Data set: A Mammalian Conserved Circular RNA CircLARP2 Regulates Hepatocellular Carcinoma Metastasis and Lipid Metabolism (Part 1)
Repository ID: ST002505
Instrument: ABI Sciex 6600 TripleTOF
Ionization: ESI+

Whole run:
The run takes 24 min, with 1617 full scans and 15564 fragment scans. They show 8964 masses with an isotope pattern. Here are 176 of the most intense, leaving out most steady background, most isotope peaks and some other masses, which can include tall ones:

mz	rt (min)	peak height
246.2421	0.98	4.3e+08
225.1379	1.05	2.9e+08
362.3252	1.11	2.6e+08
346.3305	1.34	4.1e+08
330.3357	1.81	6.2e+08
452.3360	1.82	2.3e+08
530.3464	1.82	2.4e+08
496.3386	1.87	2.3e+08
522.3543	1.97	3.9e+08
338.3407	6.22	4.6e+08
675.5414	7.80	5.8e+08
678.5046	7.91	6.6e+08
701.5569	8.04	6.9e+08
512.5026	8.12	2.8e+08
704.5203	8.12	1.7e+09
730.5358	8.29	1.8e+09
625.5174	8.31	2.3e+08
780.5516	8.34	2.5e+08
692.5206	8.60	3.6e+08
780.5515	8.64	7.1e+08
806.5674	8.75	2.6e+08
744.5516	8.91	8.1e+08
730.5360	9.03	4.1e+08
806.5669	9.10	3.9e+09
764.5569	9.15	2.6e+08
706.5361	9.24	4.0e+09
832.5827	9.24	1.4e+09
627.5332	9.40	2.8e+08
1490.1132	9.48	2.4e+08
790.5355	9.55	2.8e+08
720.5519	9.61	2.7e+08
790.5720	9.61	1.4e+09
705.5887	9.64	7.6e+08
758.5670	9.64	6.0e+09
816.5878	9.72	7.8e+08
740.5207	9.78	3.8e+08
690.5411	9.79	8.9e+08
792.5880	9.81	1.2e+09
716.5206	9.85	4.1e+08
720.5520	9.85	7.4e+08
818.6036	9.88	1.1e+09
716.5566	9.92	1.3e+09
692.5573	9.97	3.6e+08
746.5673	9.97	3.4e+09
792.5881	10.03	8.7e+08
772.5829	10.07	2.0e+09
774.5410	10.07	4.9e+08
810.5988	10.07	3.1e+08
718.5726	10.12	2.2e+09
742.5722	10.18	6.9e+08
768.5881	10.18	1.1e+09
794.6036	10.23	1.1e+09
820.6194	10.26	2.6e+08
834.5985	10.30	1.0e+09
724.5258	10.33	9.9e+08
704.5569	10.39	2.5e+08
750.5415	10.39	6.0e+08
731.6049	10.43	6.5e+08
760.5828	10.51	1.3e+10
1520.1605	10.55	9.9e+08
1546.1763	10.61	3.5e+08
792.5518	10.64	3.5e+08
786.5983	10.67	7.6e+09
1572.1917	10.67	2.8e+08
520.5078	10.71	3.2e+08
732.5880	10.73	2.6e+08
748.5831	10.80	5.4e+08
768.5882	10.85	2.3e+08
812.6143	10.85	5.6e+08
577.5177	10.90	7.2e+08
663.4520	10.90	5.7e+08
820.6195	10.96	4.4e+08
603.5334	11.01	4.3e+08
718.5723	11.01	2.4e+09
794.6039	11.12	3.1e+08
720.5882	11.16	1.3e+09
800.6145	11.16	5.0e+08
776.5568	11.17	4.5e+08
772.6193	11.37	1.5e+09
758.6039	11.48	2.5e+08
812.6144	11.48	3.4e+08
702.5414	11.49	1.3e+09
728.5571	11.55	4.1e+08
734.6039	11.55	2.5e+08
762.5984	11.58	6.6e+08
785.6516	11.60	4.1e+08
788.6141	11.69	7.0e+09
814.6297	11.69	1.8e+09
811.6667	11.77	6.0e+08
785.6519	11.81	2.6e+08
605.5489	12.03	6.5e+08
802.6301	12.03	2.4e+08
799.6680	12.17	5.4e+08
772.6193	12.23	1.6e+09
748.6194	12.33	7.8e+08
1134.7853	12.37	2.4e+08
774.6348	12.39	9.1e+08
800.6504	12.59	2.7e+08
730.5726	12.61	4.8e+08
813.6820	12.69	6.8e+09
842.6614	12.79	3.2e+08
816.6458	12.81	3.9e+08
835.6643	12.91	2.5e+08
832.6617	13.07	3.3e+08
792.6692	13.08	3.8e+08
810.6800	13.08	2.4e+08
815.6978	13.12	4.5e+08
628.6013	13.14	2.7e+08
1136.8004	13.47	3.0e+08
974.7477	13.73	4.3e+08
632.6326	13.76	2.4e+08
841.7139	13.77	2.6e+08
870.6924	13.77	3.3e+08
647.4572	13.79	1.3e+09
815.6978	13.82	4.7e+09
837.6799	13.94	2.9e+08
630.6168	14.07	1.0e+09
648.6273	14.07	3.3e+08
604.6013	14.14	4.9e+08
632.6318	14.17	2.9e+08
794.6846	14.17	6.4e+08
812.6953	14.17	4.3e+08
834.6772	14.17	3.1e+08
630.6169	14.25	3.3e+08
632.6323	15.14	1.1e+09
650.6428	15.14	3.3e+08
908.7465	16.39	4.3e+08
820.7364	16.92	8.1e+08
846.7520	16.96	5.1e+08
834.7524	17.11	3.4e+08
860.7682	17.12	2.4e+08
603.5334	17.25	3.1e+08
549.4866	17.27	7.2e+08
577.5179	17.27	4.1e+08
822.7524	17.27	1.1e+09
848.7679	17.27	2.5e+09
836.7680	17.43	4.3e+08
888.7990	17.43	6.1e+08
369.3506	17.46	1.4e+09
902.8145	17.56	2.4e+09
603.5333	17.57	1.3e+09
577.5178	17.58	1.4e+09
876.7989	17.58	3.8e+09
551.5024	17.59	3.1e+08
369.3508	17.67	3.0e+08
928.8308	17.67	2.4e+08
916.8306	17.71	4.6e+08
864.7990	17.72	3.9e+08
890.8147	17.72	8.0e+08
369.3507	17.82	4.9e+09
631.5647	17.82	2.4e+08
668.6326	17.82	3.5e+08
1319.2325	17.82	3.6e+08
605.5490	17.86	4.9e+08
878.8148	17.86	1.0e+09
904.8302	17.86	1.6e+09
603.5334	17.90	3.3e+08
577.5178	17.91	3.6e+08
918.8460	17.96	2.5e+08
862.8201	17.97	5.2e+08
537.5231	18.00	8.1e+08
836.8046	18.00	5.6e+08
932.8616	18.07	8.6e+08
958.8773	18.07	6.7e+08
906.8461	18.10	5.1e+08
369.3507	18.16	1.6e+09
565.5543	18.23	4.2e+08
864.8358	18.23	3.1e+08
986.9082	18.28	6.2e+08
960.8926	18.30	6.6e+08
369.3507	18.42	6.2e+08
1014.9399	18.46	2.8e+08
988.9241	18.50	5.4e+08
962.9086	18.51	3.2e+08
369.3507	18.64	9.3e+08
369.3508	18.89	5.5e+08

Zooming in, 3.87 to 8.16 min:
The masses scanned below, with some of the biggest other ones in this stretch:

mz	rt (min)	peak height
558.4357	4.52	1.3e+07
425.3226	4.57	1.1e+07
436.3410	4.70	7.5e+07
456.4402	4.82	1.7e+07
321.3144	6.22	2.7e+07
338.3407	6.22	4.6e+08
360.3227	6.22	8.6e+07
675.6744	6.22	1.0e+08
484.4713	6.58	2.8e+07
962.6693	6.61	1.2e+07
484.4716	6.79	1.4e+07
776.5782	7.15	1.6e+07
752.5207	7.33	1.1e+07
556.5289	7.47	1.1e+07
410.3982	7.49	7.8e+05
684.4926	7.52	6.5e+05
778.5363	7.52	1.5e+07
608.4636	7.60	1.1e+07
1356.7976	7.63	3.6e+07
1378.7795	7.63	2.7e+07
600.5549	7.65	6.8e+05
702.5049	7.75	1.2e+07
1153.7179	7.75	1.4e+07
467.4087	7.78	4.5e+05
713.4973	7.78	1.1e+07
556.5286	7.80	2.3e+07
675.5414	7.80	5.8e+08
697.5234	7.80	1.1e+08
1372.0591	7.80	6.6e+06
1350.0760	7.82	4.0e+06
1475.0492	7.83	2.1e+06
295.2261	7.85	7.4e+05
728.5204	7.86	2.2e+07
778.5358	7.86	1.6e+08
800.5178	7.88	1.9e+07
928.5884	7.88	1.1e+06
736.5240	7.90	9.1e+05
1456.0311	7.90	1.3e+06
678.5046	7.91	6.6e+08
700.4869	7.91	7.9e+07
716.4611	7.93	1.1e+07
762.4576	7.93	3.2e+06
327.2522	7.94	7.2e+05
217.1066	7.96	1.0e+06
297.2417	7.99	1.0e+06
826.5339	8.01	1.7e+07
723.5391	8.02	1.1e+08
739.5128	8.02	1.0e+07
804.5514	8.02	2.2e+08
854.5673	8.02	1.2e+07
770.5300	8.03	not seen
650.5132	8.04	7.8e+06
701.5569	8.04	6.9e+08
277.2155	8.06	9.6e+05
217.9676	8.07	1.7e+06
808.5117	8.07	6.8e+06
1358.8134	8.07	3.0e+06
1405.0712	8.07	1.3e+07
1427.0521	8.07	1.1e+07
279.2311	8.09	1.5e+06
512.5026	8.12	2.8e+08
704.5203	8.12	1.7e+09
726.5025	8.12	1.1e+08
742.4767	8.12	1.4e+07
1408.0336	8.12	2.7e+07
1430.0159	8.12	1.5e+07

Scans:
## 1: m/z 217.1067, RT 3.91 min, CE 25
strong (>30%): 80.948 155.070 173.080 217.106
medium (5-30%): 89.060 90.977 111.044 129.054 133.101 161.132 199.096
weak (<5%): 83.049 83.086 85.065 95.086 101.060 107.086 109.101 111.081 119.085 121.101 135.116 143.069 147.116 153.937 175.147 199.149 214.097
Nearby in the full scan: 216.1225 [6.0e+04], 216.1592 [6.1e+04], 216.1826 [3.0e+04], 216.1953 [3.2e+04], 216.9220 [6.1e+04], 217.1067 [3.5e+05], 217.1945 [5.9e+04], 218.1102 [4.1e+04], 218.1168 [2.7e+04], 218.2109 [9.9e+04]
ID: Likely formula C10H16O5 ([M+H]+, ion C10H17O5+). (p = 0.79).
Chance of each structure:
  0.29 Lactone G (AA-DEG), O=C1CCCCC(=O)OCCOCCO1 as [M+H]+
  0.05 bis(2-hydroxyethyl) hexanedioate, O=C(CCCCC(=O)OCCO)OCCO as [M+H-H2O]+
  0.66 not listed
Assigned peaks:
  m/z 217.106 C10H17O5+ precursor
  m/z 199.096 C10H15O4+ (loss of H2O)
  m/z 173.080 C8H13O4+ (loss of C2H4O)
  m/z 155.070 C8H11O3+ (loss of C2H6O2)
  m/z 143.069 C7H11O3+ (loss of C3H6O2)
  m/z 129.054 C6H9O3+ (loss of C4H8O2)
  m/z 119.085 C9H11+
  m/z 111.044 C6H7O2+ (loss of C4H10O3)
  m/z 101.060 C5H9O2+ (loss of C5H8O3)
  m/z 89.060 C4H9O2+ (loss of C6H8O3)
  m/z 83.086 C6H11+ (loss of C4H6O5)

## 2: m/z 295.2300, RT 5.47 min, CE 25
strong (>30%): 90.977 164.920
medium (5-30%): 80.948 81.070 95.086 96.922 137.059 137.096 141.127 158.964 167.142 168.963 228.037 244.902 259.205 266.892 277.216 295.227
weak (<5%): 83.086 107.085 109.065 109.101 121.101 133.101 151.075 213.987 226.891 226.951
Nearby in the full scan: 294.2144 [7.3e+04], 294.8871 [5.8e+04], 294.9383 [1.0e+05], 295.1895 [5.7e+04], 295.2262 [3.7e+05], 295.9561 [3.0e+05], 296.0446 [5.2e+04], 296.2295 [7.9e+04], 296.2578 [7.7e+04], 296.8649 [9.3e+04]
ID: By mass alone: 95.086 C7H11+, 81.070 C6H9+. Formula: undetermined. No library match.

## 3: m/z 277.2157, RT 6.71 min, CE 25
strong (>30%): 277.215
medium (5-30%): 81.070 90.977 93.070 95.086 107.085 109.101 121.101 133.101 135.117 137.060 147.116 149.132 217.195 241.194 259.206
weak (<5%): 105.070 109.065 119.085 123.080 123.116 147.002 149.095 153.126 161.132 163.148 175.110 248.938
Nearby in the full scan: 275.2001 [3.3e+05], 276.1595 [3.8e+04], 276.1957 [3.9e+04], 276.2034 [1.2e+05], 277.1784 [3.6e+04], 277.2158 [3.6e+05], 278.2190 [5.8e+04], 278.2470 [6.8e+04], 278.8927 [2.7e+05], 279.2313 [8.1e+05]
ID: The ion is C18H29O2+. (p = 1.00).
Assigned peaks:
  m/z 277.215 C18H29O2+ precursor
  m/z 259.206 C18H27O+ (loss of H2O)
  m/z 217.195 C16H25+ (loss of C2H4O2)
  m/z 163.148 C12H19+ (loss of C6H10O2)
  m/z 149.132 C11H17+ (loss of C7H12O2)
  m/z 149.095 C10H13O+ (loss of C8H16O)
  m/z 147.116 C11H15+ (loss of C7H14O2)
  m/z 137.060 C8H9O2+ (loss of C10H20)
  m/z 135.117 C10H15+ (loss of C8H14O2)
  m/z 133.101 C10H13+ (loss of C8H16O2)
  m/z 123.116 C9H15+ (loss of C9H14O2)
  m/z 123.080 C8H11O+ (loss of C10H18O)
  m/z 121.101 C9H13+ (loss of C9H16O2)
  m/z 119.085 C9H11+ (loss of C9H18O2)
  m/z 109.101 C8H13+ (loss of C10H16O2)
  m/z 109.065 C7H9O+ (loss of C11H20O)
  m/z 107.085 C8H11+ (loss of C10H18O2)
  m/z 105.070 C8H9+ (loss of C10H20O2)
  m/z 95.086 C7H11+ (loss of C11H18O2)
  m/z 93.070 C7H9+ (loss of C11H20O2)
  m/z 81.070 C6H9+ (loss of C12H20O2)

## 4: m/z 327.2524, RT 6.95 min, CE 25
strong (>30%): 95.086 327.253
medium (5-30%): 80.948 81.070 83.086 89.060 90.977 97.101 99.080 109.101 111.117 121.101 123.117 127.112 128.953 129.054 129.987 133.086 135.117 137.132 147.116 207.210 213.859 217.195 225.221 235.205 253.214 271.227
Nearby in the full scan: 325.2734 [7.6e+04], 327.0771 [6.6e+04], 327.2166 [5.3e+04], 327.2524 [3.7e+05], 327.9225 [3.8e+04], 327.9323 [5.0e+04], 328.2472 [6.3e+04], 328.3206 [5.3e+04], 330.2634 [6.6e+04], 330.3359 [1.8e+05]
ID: The ion is C19H35O4+. (p = 0.97).
Assigned peaks:
  m/z 327.253 C19H35O4+ precursor
  m/z 271.227 C16H31O3+ (loss of C3H4O)
  m/z 235.205 C16H27O+ (loss of C3H8O3)
  m/z 225.221 C15H29O+ (loss of C4H6O3)
  m/z 217.195 C16H25+
  m/z 147.116 C11H15+
  m/z 137.132 C10H17+ (loss of C9H18O4)
  m/z 135.117 C10H15+ (loss of C9H20O4)
  m/z 129.054 C6H9O3+ (loss of C13H26O)
  m/z 127.112 C8H15O+
  m/z 123.117 C9H15+
  m/z 121.101 C9H13+
  m/z 111.117 C8H15+
  m/z 109.101 C8H13+
  m/z 99.080 C6H11O+
  m/z 97.101 C7H13+
  m/z 95.086 C7H11+
  m/z 83.086 C6H11+
  m/z 81.070 C6H9+

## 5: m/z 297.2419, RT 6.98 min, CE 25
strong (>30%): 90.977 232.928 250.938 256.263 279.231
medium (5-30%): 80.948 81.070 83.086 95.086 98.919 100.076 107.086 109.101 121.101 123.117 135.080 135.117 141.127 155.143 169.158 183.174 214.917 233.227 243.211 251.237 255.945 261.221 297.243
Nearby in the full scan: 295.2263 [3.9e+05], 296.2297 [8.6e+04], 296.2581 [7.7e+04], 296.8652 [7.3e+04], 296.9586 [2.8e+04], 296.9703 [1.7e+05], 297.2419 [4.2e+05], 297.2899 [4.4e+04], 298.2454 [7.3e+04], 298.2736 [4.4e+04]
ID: The ion is C18H33O3+. (p = 0.98).
Assigned peaks:
  m/z 297.243 C18H33O3+ precursor
  m/z 279.231 C18H31O2+ (loss of H2O)
  m/z 261.221 C18H29O+ (loss of 2 H2O)
  m/z 251.237 C17H31O+ (loss of CH2O2)
  m/z 243.211 C18H27+ (loss of 3 H2O)
  m/z 233.227 C17H29+ (loss of CH2O2 + H2O)
  m/z 183.174 C12H23O+ (loss of C6H10O2)
  m/z 169.158 C11H21O+ (loss of C7H12O2)
  m/z 155.143 C10H19O+ (loss of C8H14O2)
  m/z 141.127 C9H17O+ (loss of C9H16O2)
  m/z 135.117 C10H15+ (loss of C8H18O3)
  m/z 135.080 C9H11O+
  m/z 123.117 C9H15+ (loss of C9H18O3)
  m/z 121.101 C9H13+ (loss of C9H20O3)
  m/z 109.101 C8H13+ (loss of C10H20O3)
  m/z 107.086 C8H11+ (loss of C10H22O3)
  m/z 95.086 C7H11+
  m/z 83.086 C6H11+
  m/z 81.070 C6H9+

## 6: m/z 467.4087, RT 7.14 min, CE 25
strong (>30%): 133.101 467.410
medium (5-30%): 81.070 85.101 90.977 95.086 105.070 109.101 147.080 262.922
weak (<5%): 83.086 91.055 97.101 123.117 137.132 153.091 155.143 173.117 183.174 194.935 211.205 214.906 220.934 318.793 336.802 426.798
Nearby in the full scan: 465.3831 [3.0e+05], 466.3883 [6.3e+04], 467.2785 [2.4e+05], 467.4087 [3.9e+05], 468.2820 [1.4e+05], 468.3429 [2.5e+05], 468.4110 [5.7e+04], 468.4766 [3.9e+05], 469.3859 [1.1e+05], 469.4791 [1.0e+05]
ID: Level 4: C29H55O4+.
Assigned peaks:
  m/z 467.410 C29H55O4+ precursor
  m/z 183.174 C12H23O+
  m/z 147.080 C10H11O+
  m/z 133.101 C10H13+
  m/z 109.101 C8H13+
  m/z 105.070 C8H9+
  m/z 95.086 C7H11+
  m/z 91.055 C7H7+
  m/z 85.101 C6H13+
  m/z 83.086 C6H11+
  m/z 81.070 C6H9+

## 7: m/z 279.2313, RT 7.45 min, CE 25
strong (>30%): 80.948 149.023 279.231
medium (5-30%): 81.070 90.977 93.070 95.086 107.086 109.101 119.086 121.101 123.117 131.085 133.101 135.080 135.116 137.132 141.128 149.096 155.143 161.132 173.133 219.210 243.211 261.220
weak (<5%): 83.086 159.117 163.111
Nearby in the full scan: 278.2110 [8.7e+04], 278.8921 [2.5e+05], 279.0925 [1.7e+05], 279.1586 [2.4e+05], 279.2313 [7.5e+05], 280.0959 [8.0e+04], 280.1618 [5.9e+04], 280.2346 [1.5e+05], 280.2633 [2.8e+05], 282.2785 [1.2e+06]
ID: The ion is C18H31O2+.

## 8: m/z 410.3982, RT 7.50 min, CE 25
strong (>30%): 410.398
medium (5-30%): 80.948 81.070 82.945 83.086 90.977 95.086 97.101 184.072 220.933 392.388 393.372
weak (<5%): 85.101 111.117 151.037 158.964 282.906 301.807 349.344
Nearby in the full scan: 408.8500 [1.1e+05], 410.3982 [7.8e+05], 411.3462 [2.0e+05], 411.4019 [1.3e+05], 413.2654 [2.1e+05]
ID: Losses from the precursor: NH3 to 393.372, H2O to 392.388. By mass alone: 111.117 C8H15+, 97.101 C7H13+, 95.086 C7H11+, 85.101 C6H13+, 83.086 C6H11+, 81.070 C6H9+. Formula: undetermined. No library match.

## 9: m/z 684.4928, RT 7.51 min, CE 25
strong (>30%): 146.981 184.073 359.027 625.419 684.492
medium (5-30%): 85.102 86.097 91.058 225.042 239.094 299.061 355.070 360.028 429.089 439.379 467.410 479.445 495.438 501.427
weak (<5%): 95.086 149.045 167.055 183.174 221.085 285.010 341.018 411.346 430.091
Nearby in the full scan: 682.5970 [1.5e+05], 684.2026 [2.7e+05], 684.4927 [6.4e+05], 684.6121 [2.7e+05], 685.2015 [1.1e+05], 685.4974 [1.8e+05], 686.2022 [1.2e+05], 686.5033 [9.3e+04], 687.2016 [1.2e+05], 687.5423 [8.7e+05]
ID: Likely formula C36H72NO7P ([M+Na]+, ion C36H72NNaO7P+). (p = 0.93).
Assigned peaks:
  m/z 684.492 C36H72NNaO7P+ precursor
  m/z 625.419 C33H63NaO7P+ (loss of C3H9N)
  m/z 501.427 C31H58NaO3+ (loss of C5H14NO4P)
  m/z 495.438 C29H60NaO4+ (loss of C7H12NO3P)
  m/z 467.410 C29H55O4+
  m/z 439.379 C27H51O4+
  m/z 411.346 C23H48NaO4+
  m/z 146.981 C2H5NaO4P+
  m/z 95.086 C7H11+
  m/z 86.097 C5H12N+
  m/z 85.102 C6H13+

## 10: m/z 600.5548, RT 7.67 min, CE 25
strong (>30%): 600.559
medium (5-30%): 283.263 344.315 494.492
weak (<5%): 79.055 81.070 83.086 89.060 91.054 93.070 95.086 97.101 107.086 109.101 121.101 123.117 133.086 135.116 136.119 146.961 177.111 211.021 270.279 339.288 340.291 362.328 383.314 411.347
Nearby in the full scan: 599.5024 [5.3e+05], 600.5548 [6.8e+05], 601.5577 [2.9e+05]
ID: Tentative composition C36H74NO5+. (p = 0.53).
Assigned peaks:
  m/z 600.559 C36H74NO5+ precursor
  m/z 494.492 C32H64NO2+ (loss of C4H10O3)
  m/z 344.315 C20H42NO3+
  m/z 283.263 C18H35O2+
  m/z 270.279 C17H36NO+
  m/z 135.116 C10H15+
  m/z 123.117 C9H15+
  m/z 121.101 C9H13+
  m/z 109.101 C8H13+
  m/z 107.086 C8H11+
  m/z 97.101 C7H13+
  m/z 95.086 C7H11+
  m/z 93.070 C7H9+
  m/z 83.086 C6H11+
  m/z 81.070 C6H9+
  m/z 79.055 C6H7+

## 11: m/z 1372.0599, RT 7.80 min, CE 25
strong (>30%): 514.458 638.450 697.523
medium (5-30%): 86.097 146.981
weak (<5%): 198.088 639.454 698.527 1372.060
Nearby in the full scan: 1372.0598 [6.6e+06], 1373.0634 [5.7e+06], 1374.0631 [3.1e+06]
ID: The ion is C74H150N4NaO12P2+. Another ion of the same compound would help confirm this. Some main peaks are unassigned, so the spectrum may be mixed.

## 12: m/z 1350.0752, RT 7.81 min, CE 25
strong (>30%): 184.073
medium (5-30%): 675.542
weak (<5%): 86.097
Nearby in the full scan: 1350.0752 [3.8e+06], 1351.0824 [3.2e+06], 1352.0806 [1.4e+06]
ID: Probably SM 32:1;O2, C37H75N2O6P, as [2M+H]+. Another ion of the same compound would help confirm this. (p = 0.83).
Assigned peaks:
  m/z 184.073 C5H15NO4P+

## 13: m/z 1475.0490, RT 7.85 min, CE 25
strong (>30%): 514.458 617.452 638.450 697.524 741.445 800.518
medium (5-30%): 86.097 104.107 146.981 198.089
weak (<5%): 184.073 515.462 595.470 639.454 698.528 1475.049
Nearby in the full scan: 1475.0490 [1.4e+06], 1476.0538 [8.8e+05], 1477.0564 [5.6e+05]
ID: By mass alone: 104.107 C5H14NO+, 86.097 C5H12N+. Formula: undetermined. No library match.

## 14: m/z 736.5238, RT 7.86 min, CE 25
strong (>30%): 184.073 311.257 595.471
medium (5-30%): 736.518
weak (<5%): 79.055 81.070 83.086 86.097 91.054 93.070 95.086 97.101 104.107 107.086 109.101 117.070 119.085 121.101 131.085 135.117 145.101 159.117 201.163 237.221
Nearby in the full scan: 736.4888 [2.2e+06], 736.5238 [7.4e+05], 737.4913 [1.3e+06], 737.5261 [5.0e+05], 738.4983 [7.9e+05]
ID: Tentative composition C42H75NO7P+. (p = 0.73) The spectrum may be mixed.
Assigned peaks:
  m/z 184.073 C5H15NO4P+
  m/z 121.101 C9H13+
  m/z 95.086 C7H11+
  m/z 81.070 C6H9+

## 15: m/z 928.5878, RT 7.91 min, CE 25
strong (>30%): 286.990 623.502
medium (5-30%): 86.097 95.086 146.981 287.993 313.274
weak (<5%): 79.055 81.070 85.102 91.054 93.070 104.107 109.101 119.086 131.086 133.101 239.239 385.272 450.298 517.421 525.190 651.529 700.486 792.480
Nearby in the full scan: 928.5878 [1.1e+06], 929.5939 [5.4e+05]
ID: By mass alone: 95.086 C7H11+, 86.097 C5H12N+. Formula: undetermined. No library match.

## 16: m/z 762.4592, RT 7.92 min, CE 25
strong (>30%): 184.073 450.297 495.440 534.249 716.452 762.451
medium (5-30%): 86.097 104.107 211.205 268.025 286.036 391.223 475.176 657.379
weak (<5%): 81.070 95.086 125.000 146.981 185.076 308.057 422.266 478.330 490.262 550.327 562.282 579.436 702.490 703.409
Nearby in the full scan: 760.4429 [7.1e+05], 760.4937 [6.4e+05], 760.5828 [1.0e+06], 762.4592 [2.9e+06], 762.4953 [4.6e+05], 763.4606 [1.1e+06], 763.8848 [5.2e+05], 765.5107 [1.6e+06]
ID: By mass alone: 104.107 C5H14NO+, 86.097 C5H12N+. Formula: undetermined. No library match.

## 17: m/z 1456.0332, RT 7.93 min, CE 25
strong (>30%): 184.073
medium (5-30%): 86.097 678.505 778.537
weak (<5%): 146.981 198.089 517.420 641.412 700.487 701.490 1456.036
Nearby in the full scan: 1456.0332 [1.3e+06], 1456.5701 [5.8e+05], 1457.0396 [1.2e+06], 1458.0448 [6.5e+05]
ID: Probably PC 32:3, C40H74NO8P, as [2M+H]+. Another ion of the same compound would help confirm this. (p = 0.73).
Assigned peaks:
  m/z 1456.036 C80H149N2O16P2+ precursor
  m/z 184.073 C5H15NO4P+
  m/z 86.097 C5H12N+

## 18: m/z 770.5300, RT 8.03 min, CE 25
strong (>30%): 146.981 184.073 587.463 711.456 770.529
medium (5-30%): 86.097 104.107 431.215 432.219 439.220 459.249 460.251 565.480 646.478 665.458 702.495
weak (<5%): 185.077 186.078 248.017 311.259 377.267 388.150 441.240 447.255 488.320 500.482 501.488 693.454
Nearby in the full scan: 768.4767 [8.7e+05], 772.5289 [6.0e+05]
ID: The ion is C40H78NNaO9P+. Another ion of the same compound would help confirm this. (p = 0.91).
Assigned peaks:
  m/z 770.529 C40H78NNaO9P+ precursor
  m/z 711.456 C37H69NaO9P+ (loss of C3H9N)
  m/z 646.478 C33H70NNaO7P+ (loss of C7H8O2)
  m/z 565.480 C33H66NaO5+
  m/z 501.488 C31H65O4+
  m/z 459.249 C21H41NaO7P+
  m/z 388.150 C15H28NNaO7P+
  m/z 377.267 C21H38NaO4+
  m/z 311.259 C19H35O3+
  m/z 146.981 C2H5NaO4P+
  m/z 104.107 C5H14NO+
  m/z 86.097 C5H12N+

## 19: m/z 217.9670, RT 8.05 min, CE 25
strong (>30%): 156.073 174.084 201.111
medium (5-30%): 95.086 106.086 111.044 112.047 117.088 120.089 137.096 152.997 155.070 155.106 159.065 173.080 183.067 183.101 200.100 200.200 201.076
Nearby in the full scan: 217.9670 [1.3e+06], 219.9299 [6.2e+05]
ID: Formula: undetermined. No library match.

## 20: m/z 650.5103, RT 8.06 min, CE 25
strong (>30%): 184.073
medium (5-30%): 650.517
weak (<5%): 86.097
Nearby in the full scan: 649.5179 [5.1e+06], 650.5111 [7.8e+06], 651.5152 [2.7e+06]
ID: Probably PC O-27:0, C35H72NO7P, as [M+H]+. (p = 0.87).
Assigned peaks:
  m/z 650.517 C35H73NO7P+ precursor
  m/z 184.073 C5H15NO4P+

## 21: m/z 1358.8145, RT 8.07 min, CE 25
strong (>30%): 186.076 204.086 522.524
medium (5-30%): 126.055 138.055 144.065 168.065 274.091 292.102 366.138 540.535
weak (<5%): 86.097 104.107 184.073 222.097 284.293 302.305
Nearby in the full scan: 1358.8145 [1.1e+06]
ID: [M+H]+ of C65H119N3O26; a weak lead is GM2 d18:0/16:0, CCCCCCCCCCCCCCCC(=O)NC(COC1OC(CO)C(OC2OC(CO)C(OC3OC(CO)C(O)C(O)C3NC(C)=O)C(OC3(C(=O)O)CC(O)C(NC(C)=O)C(C(O)C(O)CO)O3)C2O)C(O)C1O)C(O)CCCCCCCCCCCCCCC or something close to it. (p = 0.51).
Chance of each structure for C65H119N3O26 [M+H]+:
  0.15 GM2 d18:0/16:0, CCCCCCCCCCCCCCCC(=O)NC(COC1OC(CO)C(OC2OC(CO)C(OC3OC(CO)C(O)C(O)C3NC(C)=O)C(OC3(C(=O)O)CC(O)C(NC(C)=O)C(C(O)C(O)CO)O3)C2O)C(O)C1O)C(O)CCCCCCCCCCCCCCC
  0.85 not listed
Assigned peaks:
  m/z 274.091 C11H16NO7+
  m/z 204.086 C8H14NO5+
  m/z 186.076 C8H12NO4+
  m/z 168.065 C8H10NO3+
  m/z 144.065 C6H10NO3+
  m/z 138.055 C7H8NO2+
  m/z 126.055 C6H8NO2+

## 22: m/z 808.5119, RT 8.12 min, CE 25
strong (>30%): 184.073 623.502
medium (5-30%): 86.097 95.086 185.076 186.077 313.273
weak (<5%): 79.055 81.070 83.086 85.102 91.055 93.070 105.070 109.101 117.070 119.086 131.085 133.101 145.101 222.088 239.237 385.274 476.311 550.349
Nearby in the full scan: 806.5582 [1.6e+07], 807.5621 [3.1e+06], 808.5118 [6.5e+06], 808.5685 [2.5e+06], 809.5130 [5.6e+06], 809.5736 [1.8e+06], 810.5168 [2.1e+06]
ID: phosphatidylserine; PS 38:6; C44H74NO10P; [M+H]+.
Assigned peaks:
  m/z 95.086 C7H11+
  m/z 81.070 C6H9+

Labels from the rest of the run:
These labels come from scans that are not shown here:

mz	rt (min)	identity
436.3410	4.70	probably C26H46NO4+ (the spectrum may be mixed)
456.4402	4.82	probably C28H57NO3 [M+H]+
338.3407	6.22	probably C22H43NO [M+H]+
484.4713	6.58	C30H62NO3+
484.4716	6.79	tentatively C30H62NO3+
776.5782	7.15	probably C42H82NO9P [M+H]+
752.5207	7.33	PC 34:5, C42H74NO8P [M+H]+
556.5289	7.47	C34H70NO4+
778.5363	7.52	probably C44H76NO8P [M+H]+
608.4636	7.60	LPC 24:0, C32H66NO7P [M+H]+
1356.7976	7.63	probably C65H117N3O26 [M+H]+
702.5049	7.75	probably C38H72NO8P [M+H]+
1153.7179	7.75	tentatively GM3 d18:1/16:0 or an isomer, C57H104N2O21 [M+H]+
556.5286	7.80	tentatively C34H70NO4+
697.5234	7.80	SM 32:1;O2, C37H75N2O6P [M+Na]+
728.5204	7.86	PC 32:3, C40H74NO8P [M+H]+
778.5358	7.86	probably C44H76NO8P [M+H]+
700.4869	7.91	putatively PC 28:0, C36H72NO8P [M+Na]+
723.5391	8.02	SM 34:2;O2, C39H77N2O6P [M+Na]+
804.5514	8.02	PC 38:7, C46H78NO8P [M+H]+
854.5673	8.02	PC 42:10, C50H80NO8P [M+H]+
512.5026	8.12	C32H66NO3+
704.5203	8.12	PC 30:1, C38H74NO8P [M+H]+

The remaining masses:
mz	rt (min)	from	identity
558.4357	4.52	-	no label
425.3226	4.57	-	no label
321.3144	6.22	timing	probably [M+H-NH3]+ of the molecule that gives 338.3407 (C22H43NO)
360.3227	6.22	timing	probably [M+Na]+ of the molecule that gives 338.3407 (C22H43NO)
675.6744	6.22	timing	probably [2M+H]+ of the molecule that gives 338.3407 (C22H43NO)
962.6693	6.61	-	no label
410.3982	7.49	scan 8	no label
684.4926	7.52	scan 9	probably C36H72NO7P [M+Na]+
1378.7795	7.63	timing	probably [M+Na]+ of the molecule that gives 1356.7976 (C65H117N3O26)
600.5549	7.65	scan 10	tentatively C36H74NO5+
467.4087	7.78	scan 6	C29H55O4+
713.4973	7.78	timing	probably [M+K]+ of the molecule that gives 697.5234 (SM 32:1;O2)
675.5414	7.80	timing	probably [M+H]+ of the molecule that gives 697.5234 (SM 32:1;O2)
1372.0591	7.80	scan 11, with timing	probably [2M+Na]+ of the molecule that gives 697.5234 (SM 32:1;O2)
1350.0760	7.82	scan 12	likely SM 32:1;O2, C37H75N2O6P [2M+H]+
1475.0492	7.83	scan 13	no label
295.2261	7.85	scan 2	no label
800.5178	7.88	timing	probably [M+Na]+ of the molecule that gives 778.5358 (C44H76NO8P)
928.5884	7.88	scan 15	no label
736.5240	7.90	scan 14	tentatively C42H75NO7P+ (the spectrum may be mixed)
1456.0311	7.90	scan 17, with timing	probably [2M+H]+ of the molecule that gives 728.5204 (PC 32:3)
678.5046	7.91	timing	probably [M+H]+ of the molecule that gives 700.4869 (putatively PC 28:0)
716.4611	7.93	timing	probably [M+K]+ of the molecule that gives 700.4869 (putatively PC 28:0)
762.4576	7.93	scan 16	no label
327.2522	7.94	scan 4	C19H35O4+
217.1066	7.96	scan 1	probably C10H16O5 [M+H]+
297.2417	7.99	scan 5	C18H33O3+
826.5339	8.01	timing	probably [M+Na]+ of the molecule that gives 804.5514 (PC 38:7)
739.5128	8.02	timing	probably [M+K]+ of the molecule that gives 723.5391 (SM 34:2;O2)
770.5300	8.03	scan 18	probably C40H78NNaO9P+ (not in the survey scan, so doubtful)
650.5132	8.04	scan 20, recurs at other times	likely PC O-27:0, C35H72NO7P [M+H]+ (perhaps background, or a peak's tail)
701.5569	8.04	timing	probably [M+H]+ of the molecule that gives 723.5391 (SM 34:2;O2)
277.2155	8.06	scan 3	C18H29O2+
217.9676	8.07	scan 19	no label
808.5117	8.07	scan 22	PS 38:6, C44H74NO10P [M+H]+
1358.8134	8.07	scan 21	tentatively GM2 d18:0/16:0 or an isomer, C65H119N3O26 [M+H]+
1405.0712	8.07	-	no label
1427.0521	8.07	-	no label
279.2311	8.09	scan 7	probably C18H31O2+
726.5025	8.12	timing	probably [M+Na]+ of the molecule that gives 704.5203 (PC 30:1)
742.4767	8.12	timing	probably [M+K]+ of the molecule that gives 704.5203 (PC 30:1)
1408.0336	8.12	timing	probably [2M+H]+ of the molecule that gives 704.5203 (PC 30:1)
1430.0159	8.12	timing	probably [2M+Na]+ of the molecule that gives 704.5203 (PC 30:1)

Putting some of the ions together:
- At 6.22 min, 4 masses probably come from one molecule, C22H43NO: 338.3407 [M+H]+, 360.3227 [M+Na]+, 675.6744 [2M+H]+ and 321.3144 [M+H-NH3]+.
- At 7.63 min, 2 masses probably come from one molecule, C65H117N3O26: 1356.7976 [M+H]+ and 1378.7795 [M+Na]+.
- At 7.80 min, 4 masses probably come from one molecule, SM 32:1;O2 (C37H75N2O6P): 697.5234 [M+Na]+, 675.5414 [M+H]+, 713.4973 [M+K]+ and 1372.0591 [2M+Na]+.
- At 7.86 min, 2 masses probably come from one molecule, PC 32:3 (C40H74NO8P): 728.5204 [M+H]+ and 1456.0311 [2M+H]+.
- At 7.86 min, 2 masses probably come from one molecule, C44H76NO8P: 778.5358 [M+H]+ and 800.5178 [M+Na]+.
- At 7.91 min, 3 masses probably come from one molecule, putatively PC 28:0 (C36H72NO8P): 700.4869 [M+Na]+, 678.5046 [M+H]+ and 716.4611 [M+K]+.
- At 8.02 min, 2 masses probably come from one molecule, PC 38:7 (C46H78NO8P): 804.5514 [M+H]+ and 826.5339 [M+Na]+.
- At 8.02 min, 3 masses probably come from one molecule, SM 34:2;O2 (C39H77N2O6P): 723.5391 [M+Na]+, 701.5569 [M+H]+ and 739.5128 [M+K]+.
- At 8.12 min, 5 masses probably come from one molecule, PC 30:1 (C38H74NO8P): 704.5203 [M+H]+, 726.5025 [M+Na]+, 742.4767 [M+K]+, 1408.0336 [2M+H]+ and 1430.0159 [2M+Na]+.